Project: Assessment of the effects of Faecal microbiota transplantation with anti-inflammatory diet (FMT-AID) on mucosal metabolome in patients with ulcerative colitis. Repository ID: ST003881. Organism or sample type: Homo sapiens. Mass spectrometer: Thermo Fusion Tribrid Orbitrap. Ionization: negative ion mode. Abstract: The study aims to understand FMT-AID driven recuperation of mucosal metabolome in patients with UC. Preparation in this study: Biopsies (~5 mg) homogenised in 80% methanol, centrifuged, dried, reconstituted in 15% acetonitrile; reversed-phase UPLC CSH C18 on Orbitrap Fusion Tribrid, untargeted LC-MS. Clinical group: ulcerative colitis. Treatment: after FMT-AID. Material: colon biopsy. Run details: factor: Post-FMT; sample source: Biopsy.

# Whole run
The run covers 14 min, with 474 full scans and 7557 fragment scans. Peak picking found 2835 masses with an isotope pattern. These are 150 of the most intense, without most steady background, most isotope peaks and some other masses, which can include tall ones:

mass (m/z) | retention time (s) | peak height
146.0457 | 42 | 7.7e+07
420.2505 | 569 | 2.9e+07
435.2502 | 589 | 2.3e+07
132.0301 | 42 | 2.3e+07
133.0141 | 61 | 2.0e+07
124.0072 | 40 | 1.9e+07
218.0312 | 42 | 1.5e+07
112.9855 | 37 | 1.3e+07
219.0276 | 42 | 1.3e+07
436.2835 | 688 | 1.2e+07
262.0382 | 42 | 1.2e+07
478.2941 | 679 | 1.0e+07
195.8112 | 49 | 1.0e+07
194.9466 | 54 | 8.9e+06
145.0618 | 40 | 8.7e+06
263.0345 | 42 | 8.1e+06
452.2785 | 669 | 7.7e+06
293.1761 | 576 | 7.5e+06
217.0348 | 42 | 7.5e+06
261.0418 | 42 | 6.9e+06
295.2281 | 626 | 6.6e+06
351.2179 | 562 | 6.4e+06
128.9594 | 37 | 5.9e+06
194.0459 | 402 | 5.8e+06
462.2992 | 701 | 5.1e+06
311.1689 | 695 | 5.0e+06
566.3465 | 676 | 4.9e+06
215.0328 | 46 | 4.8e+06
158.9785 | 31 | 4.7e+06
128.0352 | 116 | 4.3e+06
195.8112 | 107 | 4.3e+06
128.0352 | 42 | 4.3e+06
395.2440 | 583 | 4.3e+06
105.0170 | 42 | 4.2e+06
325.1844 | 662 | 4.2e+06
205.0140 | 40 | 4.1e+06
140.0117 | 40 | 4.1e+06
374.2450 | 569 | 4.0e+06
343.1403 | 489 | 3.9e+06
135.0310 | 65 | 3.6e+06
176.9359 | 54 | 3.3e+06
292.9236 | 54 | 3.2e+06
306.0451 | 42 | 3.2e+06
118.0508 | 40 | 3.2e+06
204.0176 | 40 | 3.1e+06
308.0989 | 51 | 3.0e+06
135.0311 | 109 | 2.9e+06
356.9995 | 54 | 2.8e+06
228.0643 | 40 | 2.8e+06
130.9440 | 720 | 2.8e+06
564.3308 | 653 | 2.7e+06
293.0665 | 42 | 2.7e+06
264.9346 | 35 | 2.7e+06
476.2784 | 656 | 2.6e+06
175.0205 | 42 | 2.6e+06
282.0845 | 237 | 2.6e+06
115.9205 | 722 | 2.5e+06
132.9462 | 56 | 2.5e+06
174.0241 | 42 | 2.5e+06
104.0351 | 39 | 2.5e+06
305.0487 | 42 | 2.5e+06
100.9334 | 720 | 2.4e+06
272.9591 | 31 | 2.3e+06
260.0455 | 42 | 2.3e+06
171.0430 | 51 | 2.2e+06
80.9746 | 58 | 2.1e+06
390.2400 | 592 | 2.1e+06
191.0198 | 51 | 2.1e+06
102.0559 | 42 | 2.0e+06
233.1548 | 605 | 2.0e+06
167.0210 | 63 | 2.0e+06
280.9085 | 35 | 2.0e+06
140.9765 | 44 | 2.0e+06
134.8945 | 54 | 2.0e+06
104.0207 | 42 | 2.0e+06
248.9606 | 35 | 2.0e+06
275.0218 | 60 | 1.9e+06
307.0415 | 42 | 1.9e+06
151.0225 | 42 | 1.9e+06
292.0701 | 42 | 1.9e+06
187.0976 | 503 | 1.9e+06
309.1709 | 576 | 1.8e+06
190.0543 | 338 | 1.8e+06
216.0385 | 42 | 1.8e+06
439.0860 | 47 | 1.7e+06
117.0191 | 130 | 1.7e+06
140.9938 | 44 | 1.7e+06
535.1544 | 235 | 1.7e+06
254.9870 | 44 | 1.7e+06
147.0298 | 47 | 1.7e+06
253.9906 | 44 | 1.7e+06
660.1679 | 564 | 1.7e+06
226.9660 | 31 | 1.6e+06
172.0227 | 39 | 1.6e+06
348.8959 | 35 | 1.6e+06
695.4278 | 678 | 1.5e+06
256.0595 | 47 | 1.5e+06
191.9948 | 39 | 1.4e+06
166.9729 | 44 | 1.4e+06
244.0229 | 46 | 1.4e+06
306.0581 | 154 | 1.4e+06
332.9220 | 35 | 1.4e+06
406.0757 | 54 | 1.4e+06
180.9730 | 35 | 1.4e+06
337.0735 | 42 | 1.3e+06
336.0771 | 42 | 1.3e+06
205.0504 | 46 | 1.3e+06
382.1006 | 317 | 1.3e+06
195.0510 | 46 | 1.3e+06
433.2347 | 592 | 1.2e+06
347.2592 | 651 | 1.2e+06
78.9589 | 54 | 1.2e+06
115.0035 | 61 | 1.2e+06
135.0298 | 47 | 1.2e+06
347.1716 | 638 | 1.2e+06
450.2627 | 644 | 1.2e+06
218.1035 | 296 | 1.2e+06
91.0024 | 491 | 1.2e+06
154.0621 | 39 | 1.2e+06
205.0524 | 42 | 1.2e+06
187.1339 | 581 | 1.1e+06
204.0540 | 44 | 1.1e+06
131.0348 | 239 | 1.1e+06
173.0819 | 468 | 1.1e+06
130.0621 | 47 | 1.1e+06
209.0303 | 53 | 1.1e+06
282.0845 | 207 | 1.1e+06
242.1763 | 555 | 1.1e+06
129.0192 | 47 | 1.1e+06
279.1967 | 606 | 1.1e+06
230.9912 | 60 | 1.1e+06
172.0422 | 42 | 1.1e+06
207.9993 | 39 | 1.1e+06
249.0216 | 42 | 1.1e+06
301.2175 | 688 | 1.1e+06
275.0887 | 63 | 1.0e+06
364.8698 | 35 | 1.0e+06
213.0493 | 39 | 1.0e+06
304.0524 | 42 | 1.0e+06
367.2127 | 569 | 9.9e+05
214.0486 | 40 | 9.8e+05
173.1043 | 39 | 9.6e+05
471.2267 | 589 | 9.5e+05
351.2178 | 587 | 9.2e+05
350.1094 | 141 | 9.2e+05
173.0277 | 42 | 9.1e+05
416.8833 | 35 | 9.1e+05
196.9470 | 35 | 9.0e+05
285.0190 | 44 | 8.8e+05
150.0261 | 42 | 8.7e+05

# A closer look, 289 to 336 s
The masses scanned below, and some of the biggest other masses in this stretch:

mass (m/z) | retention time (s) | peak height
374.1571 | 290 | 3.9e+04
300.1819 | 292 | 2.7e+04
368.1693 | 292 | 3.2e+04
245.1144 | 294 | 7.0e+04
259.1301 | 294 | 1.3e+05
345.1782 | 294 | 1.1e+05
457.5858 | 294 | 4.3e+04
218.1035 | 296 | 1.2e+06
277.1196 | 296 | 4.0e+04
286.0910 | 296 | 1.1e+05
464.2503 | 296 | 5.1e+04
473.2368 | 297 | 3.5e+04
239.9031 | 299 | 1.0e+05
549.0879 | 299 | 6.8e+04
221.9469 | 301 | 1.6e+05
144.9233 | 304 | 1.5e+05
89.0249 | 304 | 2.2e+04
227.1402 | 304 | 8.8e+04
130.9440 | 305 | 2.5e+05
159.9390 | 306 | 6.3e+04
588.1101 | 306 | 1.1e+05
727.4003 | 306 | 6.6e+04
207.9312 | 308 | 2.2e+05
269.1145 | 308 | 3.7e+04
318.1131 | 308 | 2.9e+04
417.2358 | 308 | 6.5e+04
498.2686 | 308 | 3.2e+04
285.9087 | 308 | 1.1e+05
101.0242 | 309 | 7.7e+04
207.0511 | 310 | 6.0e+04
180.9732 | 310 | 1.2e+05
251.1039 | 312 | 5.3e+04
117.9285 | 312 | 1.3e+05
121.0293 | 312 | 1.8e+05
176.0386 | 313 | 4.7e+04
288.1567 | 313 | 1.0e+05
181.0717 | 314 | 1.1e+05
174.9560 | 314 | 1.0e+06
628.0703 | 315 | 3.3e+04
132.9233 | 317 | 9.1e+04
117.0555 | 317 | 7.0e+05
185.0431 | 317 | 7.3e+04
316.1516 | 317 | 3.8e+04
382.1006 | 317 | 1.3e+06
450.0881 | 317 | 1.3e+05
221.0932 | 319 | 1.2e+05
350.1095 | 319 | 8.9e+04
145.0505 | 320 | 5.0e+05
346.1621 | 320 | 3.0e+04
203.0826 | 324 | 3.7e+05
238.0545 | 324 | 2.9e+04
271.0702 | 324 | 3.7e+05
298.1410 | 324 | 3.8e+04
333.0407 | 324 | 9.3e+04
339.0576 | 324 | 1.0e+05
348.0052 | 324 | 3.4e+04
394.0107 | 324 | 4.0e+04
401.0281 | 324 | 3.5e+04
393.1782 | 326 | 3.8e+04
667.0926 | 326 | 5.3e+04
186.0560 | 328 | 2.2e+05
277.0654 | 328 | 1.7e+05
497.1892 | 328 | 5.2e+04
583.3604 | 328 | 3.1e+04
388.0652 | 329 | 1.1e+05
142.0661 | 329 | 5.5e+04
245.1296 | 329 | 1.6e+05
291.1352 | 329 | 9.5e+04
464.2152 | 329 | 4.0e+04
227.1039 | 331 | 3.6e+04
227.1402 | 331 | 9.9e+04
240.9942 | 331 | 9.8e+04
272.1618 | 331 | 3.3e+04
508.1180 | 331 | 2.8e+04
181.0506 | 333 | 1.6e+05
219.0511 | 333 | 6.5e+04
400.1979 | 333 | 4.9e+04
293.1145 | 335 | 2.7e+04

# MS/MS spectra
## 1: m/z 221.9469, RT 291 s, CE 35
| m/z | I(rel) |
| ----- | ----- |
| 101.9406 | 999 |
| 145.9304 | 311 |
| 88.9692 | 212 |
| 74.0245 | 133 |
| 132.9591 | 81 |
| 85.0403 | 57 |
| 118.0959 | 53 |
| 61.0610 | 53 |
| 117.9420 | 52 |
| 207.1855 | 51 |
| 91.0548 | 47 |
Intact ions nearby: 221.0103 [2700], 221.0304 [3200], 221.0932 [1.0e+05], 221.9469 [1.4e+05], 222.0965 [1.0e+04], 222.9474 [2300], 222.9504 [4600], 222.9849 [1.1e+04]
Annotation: Reads as inorganic or metal-containing ion. Estimated probability 0.80.

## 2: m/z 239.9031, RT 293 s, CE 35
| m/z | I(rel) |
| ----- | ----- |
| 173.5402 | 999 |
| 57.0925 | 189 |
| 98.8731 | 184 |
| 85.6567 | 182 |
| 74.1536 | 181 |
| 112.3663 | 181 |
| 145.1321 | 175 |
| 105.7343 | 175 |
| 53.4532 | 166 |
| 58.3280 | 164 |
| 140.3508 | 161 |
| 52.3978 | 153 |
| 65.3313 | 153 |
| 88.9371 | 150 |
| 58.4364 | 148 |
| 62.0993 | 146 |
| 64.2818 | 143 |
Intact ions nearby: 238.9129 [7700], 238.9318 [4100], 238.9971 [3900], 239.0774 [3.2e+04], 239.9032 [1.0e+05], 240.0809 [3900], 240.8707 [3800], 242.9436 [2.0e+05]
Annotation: Reads as iron adduct ion (FeC3H4O7S-). This scan alone may not settle the call. Estimated probability 0.78.

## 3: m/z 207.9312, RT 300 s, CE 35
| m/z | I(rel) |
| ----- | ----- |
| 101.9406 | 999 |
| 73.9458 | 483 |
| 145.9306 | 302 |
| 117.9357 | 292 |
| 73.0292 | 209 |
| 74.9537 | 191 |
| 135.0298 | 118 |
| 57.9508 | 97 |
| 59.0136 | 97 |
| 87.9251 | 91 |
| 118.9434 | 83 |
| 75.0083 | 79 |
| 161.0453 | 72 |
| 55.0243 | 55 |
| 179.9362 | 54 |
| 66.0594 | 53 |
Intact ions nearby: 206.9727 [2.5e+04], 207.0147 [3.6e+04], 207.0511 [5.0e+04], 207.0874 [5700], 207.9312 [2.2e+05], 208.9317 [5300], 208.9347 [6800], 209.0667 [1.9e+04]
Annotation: Reads as inorganic or metal-containing ion. Estimated probability 0.80.

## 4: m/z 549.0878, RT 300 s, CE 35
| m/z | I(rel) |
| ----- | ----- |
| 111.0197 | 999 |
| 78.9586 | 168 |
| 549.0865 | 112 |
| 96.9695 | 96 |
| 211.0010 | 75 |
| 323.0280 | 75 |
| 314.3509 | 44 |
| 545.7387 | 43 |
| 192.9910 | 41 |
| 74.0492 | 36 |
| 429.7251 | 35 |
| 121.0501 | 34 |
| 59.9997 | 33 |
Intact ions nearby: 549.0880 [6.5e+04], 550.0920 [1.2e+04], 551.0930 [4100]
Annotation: Tentatively Uridylyl-(3',5')-uridine, O=c1ccn(C2OC(COP(=O)(O)OC3C(CO)OC(n4ccc(=O)[nH]c4=O)C3O)C(O)C2O)c(=O)[nH]1 (C18H23N4O14P, [M-H]-). Estimated probability 0.61.
Structure candidates for C18H23N4O14P [M-H]-, most likely first:
- Uridylyl-(3',5')-uridine, O=c1ccn(C2OC(COP(=O)(O)OC3C(CO)OC(n4ccc(=O)[nH]c4=O)C3O)C(O)C2O)c(=O)[nH]1 (0.61)
- O=c1ccn(C2OC(COP(=O)(O)OC3C(O)C(CO)OC3n3ccc(=O)[nH]c3=O)C(O)C2O)c(=O)[nH]1 (0.12)
- O=c1ccn(C2OC(COP(=O)(O)OCC3OC(n4ccc(=O)[nH]c4=O)C(O)C3O)C(O)C2O)c(=O)[nH]1 (0.03)
- none of these (0.24)
Assigned peaks:
- 78.9586 O3P-
- 96.9695 H2O4P-
- 111.0197 C4H3N2O2-
- 211.0010 C5H8O7P-
- 323.0280 C9H12N2O9P-
- 549.0865 precursor

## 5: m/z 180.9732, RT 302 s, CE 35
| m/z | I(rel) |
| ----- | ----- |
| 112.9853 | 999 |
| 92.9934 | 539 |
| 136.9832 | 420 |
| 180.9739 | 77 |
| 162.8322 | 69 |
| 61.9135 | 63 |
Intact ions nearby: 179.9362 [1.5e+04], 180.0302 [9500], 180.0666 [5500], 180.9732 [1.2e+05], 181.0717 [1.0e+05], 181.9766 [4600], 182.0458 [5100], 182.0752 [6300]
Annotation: Tentatively Trifluoroacetic acid, O=C(O)C(F)(F)F (C2HF3O2, [M-H+HCOONa]-). This ion alone may not settle the call. Estimated probability 0.69.
Assigned peaks:
- 112.9853 C2F3O2- (CHNaO2 lost)
- 136.9832 C2HF3NaO2- (CO2 lost)
- 180.9739 precursor

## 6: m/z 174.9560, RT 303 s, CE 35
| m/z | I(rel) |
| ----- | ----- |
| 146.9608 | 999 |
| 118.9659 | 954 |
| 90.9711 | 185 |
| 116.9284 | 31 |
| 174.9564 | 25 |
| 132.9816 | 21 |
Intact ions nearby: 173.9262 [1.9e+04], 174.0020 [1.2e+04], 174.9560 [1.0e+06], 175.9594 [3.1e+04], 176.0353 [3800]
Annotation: Reads as calcium adduct ion (CaC3H3O6-). Estimated probability 0.89.

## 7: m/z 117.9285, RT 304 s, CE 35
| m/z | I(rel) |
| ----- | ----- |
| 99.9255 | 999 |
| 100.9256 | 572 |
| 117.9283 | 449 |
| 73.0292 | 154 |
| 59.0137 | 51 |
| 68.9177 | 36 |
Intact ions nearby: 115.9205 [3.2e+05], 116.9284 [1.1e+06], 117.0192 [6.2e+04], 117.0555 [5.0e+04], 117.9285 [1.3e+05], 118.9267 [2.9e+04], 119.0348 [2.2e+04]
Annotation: Reads as inorganic or metal-containing ion. Estimated probability 0.80.

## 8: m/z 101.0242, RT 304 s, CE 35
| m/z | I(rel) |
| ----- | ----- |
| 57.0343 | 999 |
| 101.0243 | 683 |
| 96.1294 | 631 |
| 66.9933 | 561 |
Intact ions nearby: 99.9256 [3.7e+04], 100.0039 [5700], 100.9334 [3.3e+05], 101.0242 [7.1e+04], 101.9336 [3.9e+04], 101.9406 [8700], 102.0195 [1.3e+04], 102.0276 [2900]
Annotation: Tentative composition C4H5O3-. The spectrum may be mixed.

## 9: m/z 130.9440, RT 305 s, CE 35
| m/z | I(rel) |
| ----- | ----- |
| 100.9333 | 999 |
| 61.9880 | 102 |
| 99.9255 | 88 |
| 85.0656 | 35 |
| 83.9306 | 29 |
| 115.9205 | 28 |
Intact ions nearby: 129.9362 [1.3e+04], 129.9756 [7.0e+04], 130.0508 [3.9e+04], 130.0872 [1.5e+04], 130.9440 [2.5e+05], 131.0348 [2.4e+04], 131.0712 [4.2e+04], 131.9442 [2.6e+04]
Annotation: Reads as inorganic or metal-containing ion. Estimated probability 0.80.

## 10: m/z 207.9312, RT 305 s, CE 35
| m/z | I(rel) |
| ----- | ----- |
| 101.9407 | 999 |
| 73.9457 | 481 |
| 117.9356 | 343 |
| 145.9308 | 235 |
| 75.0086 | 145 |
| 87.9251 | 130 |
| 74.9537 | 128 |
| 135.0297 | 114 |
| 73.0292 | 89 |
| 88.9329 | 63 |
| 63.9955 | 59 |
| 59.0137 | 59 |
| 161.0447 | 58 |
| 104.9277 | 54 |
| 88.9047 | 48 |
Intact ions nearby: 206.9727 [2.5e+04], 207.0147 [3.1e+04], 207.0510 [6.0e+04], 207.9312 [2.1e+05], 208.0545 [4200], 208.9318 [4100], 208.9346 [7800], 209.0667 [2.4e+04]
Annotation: Reads as inorganic or metal-containing ion. Estimated probability 0.80.

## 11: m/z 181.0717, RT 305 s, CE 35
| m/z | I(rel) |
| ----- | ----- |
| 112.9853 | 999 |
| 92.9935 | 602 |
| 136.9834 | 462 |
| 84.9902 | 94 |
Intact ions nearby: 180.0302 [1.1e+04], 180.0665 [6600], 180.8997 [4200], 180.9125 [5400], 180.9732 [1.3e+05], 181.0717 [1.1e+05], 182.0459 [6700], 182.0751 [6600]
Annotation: Tentative composition C6H13O6-. Some main peaks are unassigned, so the spectrum may be mixed. The spectrum may be mixed.

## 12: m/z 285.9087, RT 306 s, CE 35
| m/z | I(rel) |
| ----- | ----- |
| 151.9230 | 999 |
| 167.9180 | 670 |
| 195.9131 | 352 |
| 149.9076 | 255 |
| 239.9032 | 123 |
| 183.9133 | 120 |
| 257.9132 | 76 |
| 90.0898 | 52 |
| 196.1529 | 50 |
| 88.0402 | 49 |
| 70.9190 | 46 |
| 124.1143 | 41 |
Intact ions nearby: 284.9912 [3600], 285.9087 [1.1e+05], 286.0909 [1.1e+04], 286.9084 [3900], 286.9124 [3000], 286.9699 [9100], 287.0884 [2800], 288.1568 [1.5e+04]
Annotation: Reads as inorganic or metal-containing ion. Estimated probability 0.80.

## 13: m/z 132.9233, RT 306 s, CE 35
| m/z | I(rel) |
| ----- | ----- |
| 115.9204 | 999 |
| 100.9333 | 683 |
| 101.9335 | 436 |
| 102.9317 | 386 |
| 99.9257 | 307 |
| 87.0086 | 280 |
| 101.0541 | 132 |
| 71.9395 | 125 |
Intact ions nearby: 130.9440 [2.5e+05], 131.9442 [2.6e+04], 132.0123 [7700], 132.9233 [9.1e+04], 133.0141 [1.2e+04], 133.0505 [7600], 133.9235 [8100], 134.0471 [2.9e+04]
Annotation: Reads as inorganic or metal-containing ion. Estimated probability 0.80.

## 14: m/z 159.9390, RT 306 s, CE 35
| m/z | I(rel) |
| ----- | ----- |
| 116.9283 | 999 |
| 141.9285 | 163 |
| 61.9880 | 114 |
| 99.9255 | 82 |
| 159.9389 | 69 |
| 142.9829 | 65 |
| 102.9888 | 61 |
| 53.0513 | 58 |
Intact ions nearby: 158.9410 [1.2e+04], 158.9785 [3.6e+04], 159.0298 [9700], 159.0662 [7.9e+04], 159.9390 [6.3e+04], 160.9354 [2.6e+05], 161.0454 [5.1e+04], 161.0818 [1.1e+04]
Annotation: Reads as inorganic or metal-containing ion. Estimated probability 0.80.

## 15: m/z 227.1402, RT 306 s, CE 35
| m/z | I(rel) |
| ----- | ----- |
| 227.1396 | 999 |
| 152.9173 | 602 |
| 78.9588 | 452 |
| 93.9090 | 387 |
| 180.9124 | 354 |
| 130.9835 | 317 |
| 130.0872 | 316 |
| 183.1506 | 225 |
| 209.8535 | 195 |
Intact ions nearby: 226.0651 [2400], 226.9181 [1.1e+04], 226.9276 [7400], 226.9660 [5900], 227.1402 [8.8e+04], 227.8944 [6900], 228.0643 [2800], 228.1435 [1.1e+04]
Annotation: Tentative composition C11H19N2O3-. This scan alone may not settle the call. Some main peaks are unassigned, so the spectrum may be mixed.

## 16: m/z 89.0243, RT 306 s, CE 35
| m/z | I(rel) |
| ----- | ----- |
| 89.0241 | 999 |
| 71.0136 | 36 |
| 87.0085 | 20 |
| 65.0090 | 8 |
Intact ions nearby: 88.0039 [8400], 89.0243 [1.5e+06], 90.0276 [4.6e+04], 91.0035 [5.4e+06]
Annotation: Tentative composition C3H5O3-. Estimated probability 0.73.
Structure candidates for C3H6O3 [M-H]-, most likely first:
- Lactic acid, CC(O)C(=O)O (0.14)
- Dihydroxyacetone, O=C(CO)CO (0.11)
- none of these (0.75)
Assigned peaks:
- 71.0136 C3H3O2- (H2O lost)
- 89.0241 precursor

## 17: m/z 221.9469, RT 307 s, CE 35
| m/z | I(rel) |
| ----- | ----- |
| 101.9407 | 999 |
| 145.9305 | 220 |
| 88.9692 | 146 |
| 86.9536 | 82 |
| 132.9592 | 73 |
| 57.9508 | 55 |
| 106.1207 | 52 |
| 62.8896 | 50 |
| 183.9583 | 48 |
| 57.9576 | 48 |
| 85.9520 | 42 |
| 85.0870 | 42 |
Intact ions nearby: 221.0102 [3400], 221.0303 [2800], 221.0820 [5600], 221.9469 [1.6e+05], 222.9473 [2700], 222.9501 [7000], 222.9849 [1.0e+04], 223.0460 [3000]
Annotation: Reads as inorganic or metal-containing ion. Estimated probability 0.80.

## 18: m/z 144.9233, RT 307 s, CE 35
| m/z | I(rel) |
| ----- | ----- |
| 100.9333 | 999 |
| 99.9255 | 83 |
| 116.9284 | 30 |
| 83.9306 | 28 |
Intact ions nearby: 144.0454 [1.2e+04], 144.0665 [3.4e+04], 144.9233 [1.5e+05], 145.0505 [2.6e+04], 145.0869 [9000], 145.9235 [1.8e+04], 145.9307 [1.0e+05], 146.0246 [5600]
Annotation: Reads as inorganic or metal-containing ion. Estimated probability 0.80.

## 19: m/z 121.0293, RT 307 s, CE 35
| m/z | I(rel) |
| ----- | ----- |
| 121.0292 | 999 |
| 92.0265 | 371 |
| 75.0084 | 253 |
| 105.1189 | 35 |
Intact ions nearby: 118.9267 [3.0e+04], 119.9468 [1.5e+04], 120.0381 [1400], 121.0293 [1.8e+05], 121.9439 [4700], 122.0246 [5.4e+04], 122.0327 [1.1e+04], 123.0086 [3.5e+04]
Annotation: Tentative composition C7H5O2-. Estimated probability 0.54.
Structure candidates for C7H6O2 [M-H]-, most likely first:
- 4-hydroxybenzaldehyde, O=Cc1ccc(O)cc1 (0.36)
- none of these (0.64)
Assigned peaks:
- 92.0265 C6H4O-•
- 121.0292 precursor

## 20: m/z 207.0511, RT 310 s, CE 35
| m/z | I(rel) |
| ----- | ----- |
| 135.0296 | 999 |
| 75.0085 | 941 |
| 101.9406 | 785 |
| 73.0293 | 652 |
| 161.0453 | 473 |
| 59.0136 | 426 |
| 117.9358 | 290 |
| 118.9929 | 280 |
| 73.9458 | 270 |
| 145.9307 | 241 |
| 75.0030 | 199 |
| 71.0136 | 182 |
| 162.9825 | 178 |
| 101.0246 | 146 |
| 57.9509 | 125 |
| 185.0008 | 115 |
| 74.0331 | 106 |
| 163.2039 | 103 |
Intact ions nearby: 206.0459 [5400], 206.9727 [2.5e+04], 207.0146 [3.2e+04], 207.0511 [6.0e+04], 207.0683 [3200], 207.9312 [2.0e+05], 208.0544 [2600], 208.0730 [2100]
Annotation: Ion formula C7H11O7-; adduct and structure open. Estimated probability 0.99.
Assigned peaks:
- 59.0136 C2H3O2- (C5H8O5 lost)
- 71.0136 C3H3O2- (C4H8O5 lost)
- 73.0293 C3H5O2- (C4H6O5 lost)
- 75.0085 C2H3O3- (C5H8O4 lost)
- 101.0246 C4H5O3- (C3H6O4 lost)
- 135.0296 C4H7O5- (C3H4O2 lost)
- 161.0453 C6H9O5- (CH2O2 lost)

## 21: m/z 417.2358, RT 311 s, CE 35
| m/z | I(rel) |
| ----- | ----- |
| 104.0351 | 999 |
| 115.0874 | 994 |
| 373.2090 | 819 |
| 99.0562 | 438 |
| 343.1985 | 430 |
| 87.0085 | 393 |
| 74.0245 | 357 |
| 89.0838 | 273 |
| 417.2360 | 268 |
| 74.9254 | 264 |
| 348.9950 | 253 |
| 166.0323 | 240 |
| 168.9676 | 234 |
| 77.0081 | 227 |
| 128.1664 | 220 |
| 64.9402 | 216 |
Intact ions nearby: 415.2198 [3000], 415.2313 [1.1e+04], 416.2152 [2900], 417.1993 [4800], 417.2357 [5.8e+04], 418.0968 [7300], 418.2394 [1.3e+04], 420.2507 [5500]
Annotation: Candidate ion formulas, none certain: C18H33N4O7-, score 0.53. The first would be C18H34N4O7 as [M-H]-. Assuming C18H33N4O7-: assigned product ions: 373.2090 C16H29N4O6-, 343.1985 C15H27N4O5-, 115.0874 C5H11N2O-, 104.0351 C3H6NO3-, 99.0562 C4H7N2O-, 87.0085 C3H3O3-, 74.0245 C2H4NO2-.

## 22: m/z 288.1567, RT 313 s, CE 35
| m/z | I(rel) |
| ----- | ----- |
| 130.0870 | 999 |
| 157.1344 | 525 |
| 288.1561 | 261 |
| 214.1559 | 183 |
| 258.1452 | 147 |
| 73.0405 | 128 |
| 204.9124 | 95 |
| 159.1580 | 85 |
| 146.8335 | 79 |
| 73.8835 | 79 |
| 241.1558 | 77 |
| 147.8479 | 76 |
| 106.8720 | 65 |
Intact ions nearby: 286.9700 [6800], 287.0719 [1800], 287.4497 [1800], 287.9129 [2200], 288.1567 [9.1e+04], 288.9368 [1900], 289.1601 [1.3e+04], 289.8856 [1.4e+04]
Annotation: Ion C12H22N3O5-, likely [M-H]- of C12H23N3O5; structure open. Estimated probability 0.97.
Structure candidates for C12H23N3O5 [M-H]-, most likely first:
- Ser-Ala-Ile, CCC(C)C(NC(=O)C(C)NC(=O)C(N)CO)C(=O)O (0.13)
- Ser-Ala-Leu, CC(C)CC(NC(=O)C(C)NC(=O)C(N)CO)C(=O)O (0.10)
- none of these (0.77)
Assigned peaks:
- 73.0405 C2H5N2O-
- 130.0870 C6H12NO2- (C6H10N2O3 lost)
- 157.1344 C8H17N2O- (C4H5NO4 lost)
- 214.1559 C10H20N3O2- (C2H2O3 lost)
- 258.1452 C11H20N3O4- (CH2O lost)
- 288.1561 precursor

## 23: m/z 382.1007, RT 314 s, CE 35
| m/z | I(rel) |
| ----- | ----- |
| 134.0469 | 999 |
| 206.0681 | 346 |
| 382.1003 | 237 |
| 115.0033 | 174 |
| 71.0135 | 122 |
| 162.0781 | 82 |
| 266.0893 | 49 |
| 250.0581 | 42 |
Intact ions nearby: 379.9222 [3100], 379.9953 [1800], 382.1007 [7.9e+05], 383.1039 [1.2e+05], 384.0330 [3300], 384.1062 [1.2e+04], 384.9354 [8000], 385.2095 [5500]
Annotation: [M-H]-, C14H17N5O8, O=C(O)CC(Nc1ncnc2c1ncn2C1OC(CO)C(O)C1O)C(=O)O, S-N6-succinyladenosine [level 2].
Assigned peaks:
- 71.0135 C3H3O2-
- 115.0033 C4H3O4- (*C(CC(=O)O)C(=O)O)
- 134.0469 C5H4N5- deprotonated adenine
- 162.0781 C7H8N5-
- 206.0681 C8H8N5O2- (C6H8O6 lost)
- 250.0581 C9H8N5O4- (*n1cnc2c(NC(CC(=O)O)C(=O)O)ncnc21)
- 266.0893 C10H12N5O4- (*Nc1ncnc2c1ncn2C1OC(CO)C(O)C1O)
- 382.1003 precursor

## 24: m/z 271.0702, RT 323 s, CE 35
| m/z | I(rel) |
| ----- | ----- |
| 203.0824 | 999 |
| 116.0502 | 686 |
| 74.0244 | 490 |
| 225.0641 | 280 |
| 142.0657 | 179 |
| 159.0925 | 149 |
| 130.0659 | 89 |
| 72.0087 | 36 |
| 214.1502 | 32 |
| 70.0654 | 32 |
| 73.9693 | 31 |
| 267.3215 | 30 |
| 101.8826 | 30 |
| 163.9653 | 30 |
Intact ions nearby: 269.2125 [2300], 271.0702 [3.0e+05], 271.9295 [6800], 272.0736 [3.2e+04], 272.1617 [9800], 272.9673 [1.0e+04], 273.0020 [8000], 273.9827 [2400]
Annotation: Ion formula C12H12N2NaO4-; adduct and structure open. This ion alone may not settle the call. Estimated probability 0.96.
Assigned peaks:
- 74.0244 C2H4NO2- (C10H8NNaO2 lost)
- 116.0502 C8H6N- (C4H6NNaO4 lost)
- 130.0659 C9H8N- (C3H4NNaO4 lost)
- 142.0657 C10H8N- (C2H4NNaO4 lost)
- 159.0925 C10H11N2- (C2HNaO4 lost)
- 203.0824 C11H11N2O2- (CHNaO2 lost)
- 225.0641 C11H10N2NaO2- (CH2O2 lost)

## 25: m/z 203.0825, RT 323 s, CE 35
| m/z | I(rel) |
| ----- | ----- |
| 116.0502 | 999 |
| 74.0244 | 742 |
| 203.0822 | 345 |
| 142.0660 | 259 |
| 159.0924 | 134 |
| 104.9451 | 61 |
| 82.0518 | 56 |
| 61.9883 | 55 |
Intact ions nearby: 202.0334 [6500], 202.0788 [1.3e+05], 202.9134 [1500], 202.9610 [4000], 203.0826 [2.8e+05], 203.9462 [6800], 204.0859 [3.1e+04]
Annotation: Comes out with scan 24, whose fragments include this mass, so it may be a piece broken off in the ion source. Going by this scan only: Ion formula C11H11N2O2-; adduct and structure open. Estimated probability 1.00.
Assigned peaks:
- 74.0244 C2H4NO2- (C9H7N lost)
- 116.0502 C8H6N- (C3H5NO2 lost)
- 142.0660 C10H8N- (CH3NO2 lost)
- 159.0924 C10H11N2- (CO2 lost)
- 203.0822 precursor

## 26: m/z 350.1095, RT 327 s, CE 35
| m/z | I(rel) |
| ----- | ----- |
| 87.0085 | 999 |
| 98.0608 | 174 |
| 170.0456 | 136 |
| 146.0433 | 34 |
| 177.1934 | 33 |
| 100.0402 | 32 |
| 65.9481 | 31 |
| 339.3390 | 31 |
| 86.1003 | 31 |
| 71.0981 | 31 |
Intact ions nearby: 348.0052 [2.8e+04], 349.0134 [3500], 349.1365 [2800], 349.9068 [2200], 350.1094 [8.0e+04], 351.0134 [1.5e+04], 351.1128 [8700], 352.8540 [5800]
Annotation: Ion C13H20NO10-, likely [M-H]- of C13H21NO10; structure open. Estimated probability 0.95. Likely class: Organooxygen compounds.
Structure candidates for C13H21NO10 [M-H]-, most likely first:
- N-Acetyl-9-O-acetylneuraminic acid, CC(=O)NC1C(O)CC(O)(C(=O)O)OC1C(O)C(O)COC(C)=O (0.47)
- 7-O-Acetyl-N-acetylneuraminic acid, CC(=O)NC1C(O)CC(O)(C(=O)O)OC1C(OC(C)=O)C(O)CO (0.10)
- CC(=O)NC(C(O)CC(=O)C(=O)O)C(O)C(O)C(O)COC(C)=O (0.05)
- CC(=O)NC1C(O)CC(O)(C(=O)O)OC1C(O)C(CO)OC(C)=O (0.04)
- CC(=O)NC1C(OC(C)=O)CC(O)(C(=O)O)OC1C(O)C(O)CO (0.03)
- none of these (0.31)
Assigned peaks:
- 87.0085 C3H3O3-
- 98.0608 C5H8NO-
- 170.0456 C7H8NO4- (C6H12O6 lost)

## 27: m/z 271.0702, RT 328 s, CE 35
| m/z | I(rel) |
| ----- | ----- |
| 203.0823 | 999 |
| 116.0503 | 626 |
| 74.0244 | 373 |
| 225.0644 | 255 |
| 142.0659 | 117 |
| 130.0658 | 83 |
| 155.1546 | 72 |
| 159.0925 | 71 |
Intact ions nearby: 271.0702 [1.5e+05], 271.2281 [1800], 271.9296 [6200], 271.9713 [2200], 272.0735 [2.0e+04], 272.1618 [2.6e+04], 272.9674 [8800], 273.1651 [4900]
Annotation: Ion formula C12H12N2NaO4-; adduct and structure open. This ion alone may not settle the call. Estimated probability 0.95.
Assigned peaks:
- 74.0244 C2H4NO2- (C10H8NNaO2 lost)
- 116.0503 C8H6N- (C4H6NNaO4 lost)
- 130.0658 C9H8N- (C3H4NNaO4 lost)
- 142.0659 C10H8N- (C2H4NNaO4 lost)
- 159.0925 C10H11N2- (C2HNaO4 lost)
- 203.0823 C11H11N2O2- (CHNaO2 lost)
- 225.0644 C11H10N2NaO2- (CH2O2 lost)

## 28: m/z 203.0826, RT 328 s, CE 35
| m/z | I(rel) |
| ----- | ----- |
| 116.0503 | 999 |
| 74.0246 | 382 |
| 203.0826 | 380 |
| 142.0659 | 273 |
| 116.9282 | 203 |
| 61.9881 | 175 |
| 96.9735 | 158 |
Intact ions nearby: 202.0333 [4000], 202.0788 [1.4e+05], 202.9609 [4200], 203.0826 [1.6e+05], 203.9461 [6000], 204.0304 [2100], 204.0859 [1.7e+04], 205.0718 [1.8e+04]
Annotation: Comes out with scan 24, whose fragments include this mass, so it may be a piece broken off in the ion source. Going by this scan only: Ion formula C11H11N2O2-; adduct and structure open. Estimated probability 0.98.
Assigned peaks:
- 74.0246 C2H4NO2- (C9H7N lost)
- 116.0503 C8H6N- (C3H5NO2 lost)
- 142.0659 C10H8N- (CH3NO2 lost)
- 203.0826 precursor

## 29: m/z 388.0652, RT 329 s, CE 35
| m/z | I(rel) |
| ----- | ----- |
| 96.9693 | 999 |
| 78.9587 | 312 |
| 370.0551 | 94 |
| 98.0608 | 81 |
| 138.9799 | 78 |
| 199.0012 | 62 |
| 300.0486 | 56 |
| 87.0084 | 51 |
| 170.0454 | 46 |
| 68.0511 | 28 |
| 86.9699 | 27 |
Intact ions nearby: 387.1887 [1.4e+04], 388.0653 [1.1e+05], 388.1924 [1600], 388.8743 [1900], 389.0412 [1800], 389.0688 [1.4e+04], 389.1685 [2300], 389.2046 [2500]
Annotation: Ion formula C11H19NO12P-; adduct and structure open. Estimated probability 1.00.
Assigned peaks:
- 78.9587 O3P-
- 87.0084 C3H3O3-
- 96.9693 H2O4P-
- 98.0608 C5H8NO-
- 138.9799 C2H4O5P-
- 170.0454 C7H8NO4-
- 199.0012 C4H8O7P- (C7H11NO5 lost)
- 300.0486 C8H15NO9P- (C3H4O3 lost)

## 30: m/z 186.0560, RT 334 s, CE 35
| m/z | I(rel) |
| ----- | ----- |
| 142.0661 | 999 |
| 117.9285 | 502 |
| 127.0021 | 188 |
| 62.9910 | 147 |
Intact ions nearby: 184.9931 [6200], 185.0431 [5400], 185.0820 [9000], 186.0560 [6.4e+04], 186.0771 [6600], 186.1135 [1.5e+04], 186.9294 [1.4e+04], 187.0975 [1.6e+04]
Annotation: Ion C11H8NO2-, likely [M-H]- of C11H9NO2; structure open. Estimated probability 0.92.
Structure candidates for C11H9NO2 [M-H]-, most likely first:
- 3-amino-2-naphthoic acid, Nc1cc2ccccc2cc1C(=O)O (0.28)
- Indoleacrylic acid, O=C(O)C=Cc1c[nH]c2ccccc12 (0.04)
- none of these (0.68)
Assigned peaks:
- 142.0661 C10H8N- (CO2 lost)

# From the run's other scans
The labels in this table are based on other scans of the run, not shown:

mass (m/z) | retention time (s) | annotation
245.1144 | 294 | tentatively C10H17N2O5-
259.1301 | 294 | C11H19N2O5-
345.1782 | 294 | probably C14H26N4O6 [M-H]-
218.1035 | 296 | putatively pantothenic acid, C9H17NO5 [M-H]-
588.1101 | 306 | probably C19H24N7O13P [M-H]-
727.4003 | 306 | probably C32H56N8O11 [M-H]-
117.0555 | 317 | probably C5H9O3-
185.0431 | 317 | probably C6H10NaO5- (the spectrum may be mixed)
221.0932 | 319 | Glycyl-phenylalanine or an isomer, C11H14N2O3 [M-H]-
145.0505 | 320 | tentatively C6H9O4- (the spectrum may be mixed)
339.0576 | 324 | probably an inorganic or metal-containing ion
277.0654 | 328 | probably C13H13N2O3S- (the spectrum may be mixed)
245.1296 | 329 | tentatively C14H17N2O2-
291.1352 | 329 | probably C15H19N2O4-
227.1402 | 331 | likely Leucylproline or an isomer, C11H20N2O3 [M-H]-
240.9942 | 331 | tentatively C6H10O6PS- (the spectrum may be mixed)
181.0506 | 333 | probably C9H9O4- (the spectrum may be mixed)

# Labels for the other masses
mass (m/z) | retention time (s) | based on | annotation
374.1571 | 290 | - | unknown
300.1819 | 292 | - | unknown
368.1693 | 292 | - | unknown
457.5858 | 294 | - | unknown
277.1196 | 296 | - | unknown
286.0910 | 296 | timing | probably [M-H+HCOONa]- of the molecule that gives 218.1035 (putatively pantothenic acid)
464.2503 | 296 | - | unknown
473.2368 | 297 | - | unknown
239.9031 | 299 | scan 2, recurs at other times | probably an iron adduct ion (perhaps background, or a peak's tail)
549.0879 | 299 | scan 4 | tentatively Uridylyl-(3',5')-uridine, C18H23N4O14P [M-H]-
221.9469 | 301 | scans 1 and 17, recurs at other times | probably an inorganic or metal-containing ion (perhaps background, or a peak's tail)
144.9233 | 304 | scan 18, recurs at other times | probably an inorganic or metal-containing ion (perhaps background, or a peak's tail)
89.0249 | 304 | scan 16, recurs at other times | tentatively C3H5O3- (perhaps background, or a peak's tail)
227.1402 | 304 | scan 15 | tentatively C11H19N2O3- (the spectrum may be mixed)
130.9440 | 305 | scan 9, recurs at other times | probably an inorganic or metal-containing ion (perhaps background, or a peak's tail)
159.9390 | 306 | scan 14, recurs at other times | probably an inorganic or metal-containing ion (perhaps background, or a peak's tail)
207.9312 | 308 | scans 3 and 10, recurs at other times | probably an inorganic or metal-containing ion (perhaps background, or a peak's tail)
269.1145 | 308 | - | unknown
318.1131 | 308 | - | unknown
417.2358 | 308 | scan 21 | unknown
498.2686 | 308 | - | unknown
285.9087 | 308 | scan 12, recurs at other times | probably an inorganic or metal-containing ion (perhaps background, or a peak's tail)
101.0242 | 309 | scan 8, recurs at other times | tentatively C4H5O3- (the spectrum may be mixed) (perhaps background, or a peak's tail)
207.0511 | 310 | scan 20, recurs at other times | C7H11O7- (perhaps background, or a peak's tail)
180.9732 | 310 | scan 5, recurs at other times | tentatively Trifluoroacetic acid, C2HF3O2 [M-H+HCOONa]-, usually a lab contaminant (perhaps background, or a peak's tail)
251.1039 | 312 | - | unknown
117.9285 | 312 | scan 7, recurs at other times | probably an inorganic or metal-containing ion (perhaps background, or a peak's tail)
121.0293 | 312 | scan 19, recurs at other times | tentatively C7H5O2- (perhaps background, or a peak's tail)
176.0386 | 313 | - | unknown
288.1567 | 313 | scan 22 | probably C12H23N3O5 [M-H]-
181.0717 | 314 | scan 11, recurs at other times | tentatively C6H13O6- (the spectrum may be mixed) (perhaps background, or a peak's tail)
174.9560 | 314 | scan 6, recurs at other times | probably a calcium adduct ion (perhaps background, or a peak's tail)
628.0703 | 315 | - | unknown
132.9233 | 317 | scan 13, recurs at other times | probably an inorganic or metal-containing ion (perhaps background, or a peak's tail)
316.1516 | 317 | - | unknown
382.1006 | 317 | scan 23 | putatively S-N6-succinyladenosine, C14H17N5O8 [M-H]-
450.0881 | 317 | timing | probably [M-H+HCOONa]- of the molecule that gives 382.1006 (putatively S-N6-succinyladenosine)
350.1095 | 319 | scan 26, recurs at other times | probably C13H21NO10 [M-H]- (perhaps background, or a peak's tail)
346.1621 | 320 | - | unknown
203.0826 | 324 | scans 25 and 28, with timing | C11H11N2O2-, probably an in-source fragment of the molecule that gives 271.0702 (C12H12N2NaO4-)
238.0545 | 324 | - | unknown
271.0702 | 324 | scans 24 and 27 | probably C12H12N2NaO4-
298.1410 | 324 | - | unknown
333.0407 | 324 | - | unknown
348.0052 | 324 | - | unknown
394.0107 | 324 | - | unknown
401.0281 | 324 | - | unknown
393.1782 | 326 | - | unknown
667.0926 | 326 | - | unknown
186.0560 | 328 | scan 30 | probably C11H9NO2 [M-H]-
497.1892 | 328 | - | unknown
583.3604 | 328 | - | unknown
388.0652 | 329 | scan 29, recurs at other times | C11H19NO12P- (perhaps background, or a peak's tail)
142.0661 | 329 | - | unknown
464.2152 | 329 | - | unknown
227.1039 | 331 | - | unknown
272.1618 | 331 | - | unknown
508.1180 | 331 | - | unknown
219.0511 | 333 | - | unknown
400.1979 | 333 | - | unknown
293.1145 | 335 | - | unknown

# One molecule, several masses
- At 296 s, 2 masses probably come from one molecule, putatively pantothenic acid (C9H17NO5): 218.1035 [M-H]- and 286.0910 [M-H+HCOONa]-.
- At 317 s, 2 masses probably come from one molecule, putatively S-N6-succinyladenosine (C14H17N5O8): 382.1006 [M-H]- and 450.0881 [M-H+HCOONa]-.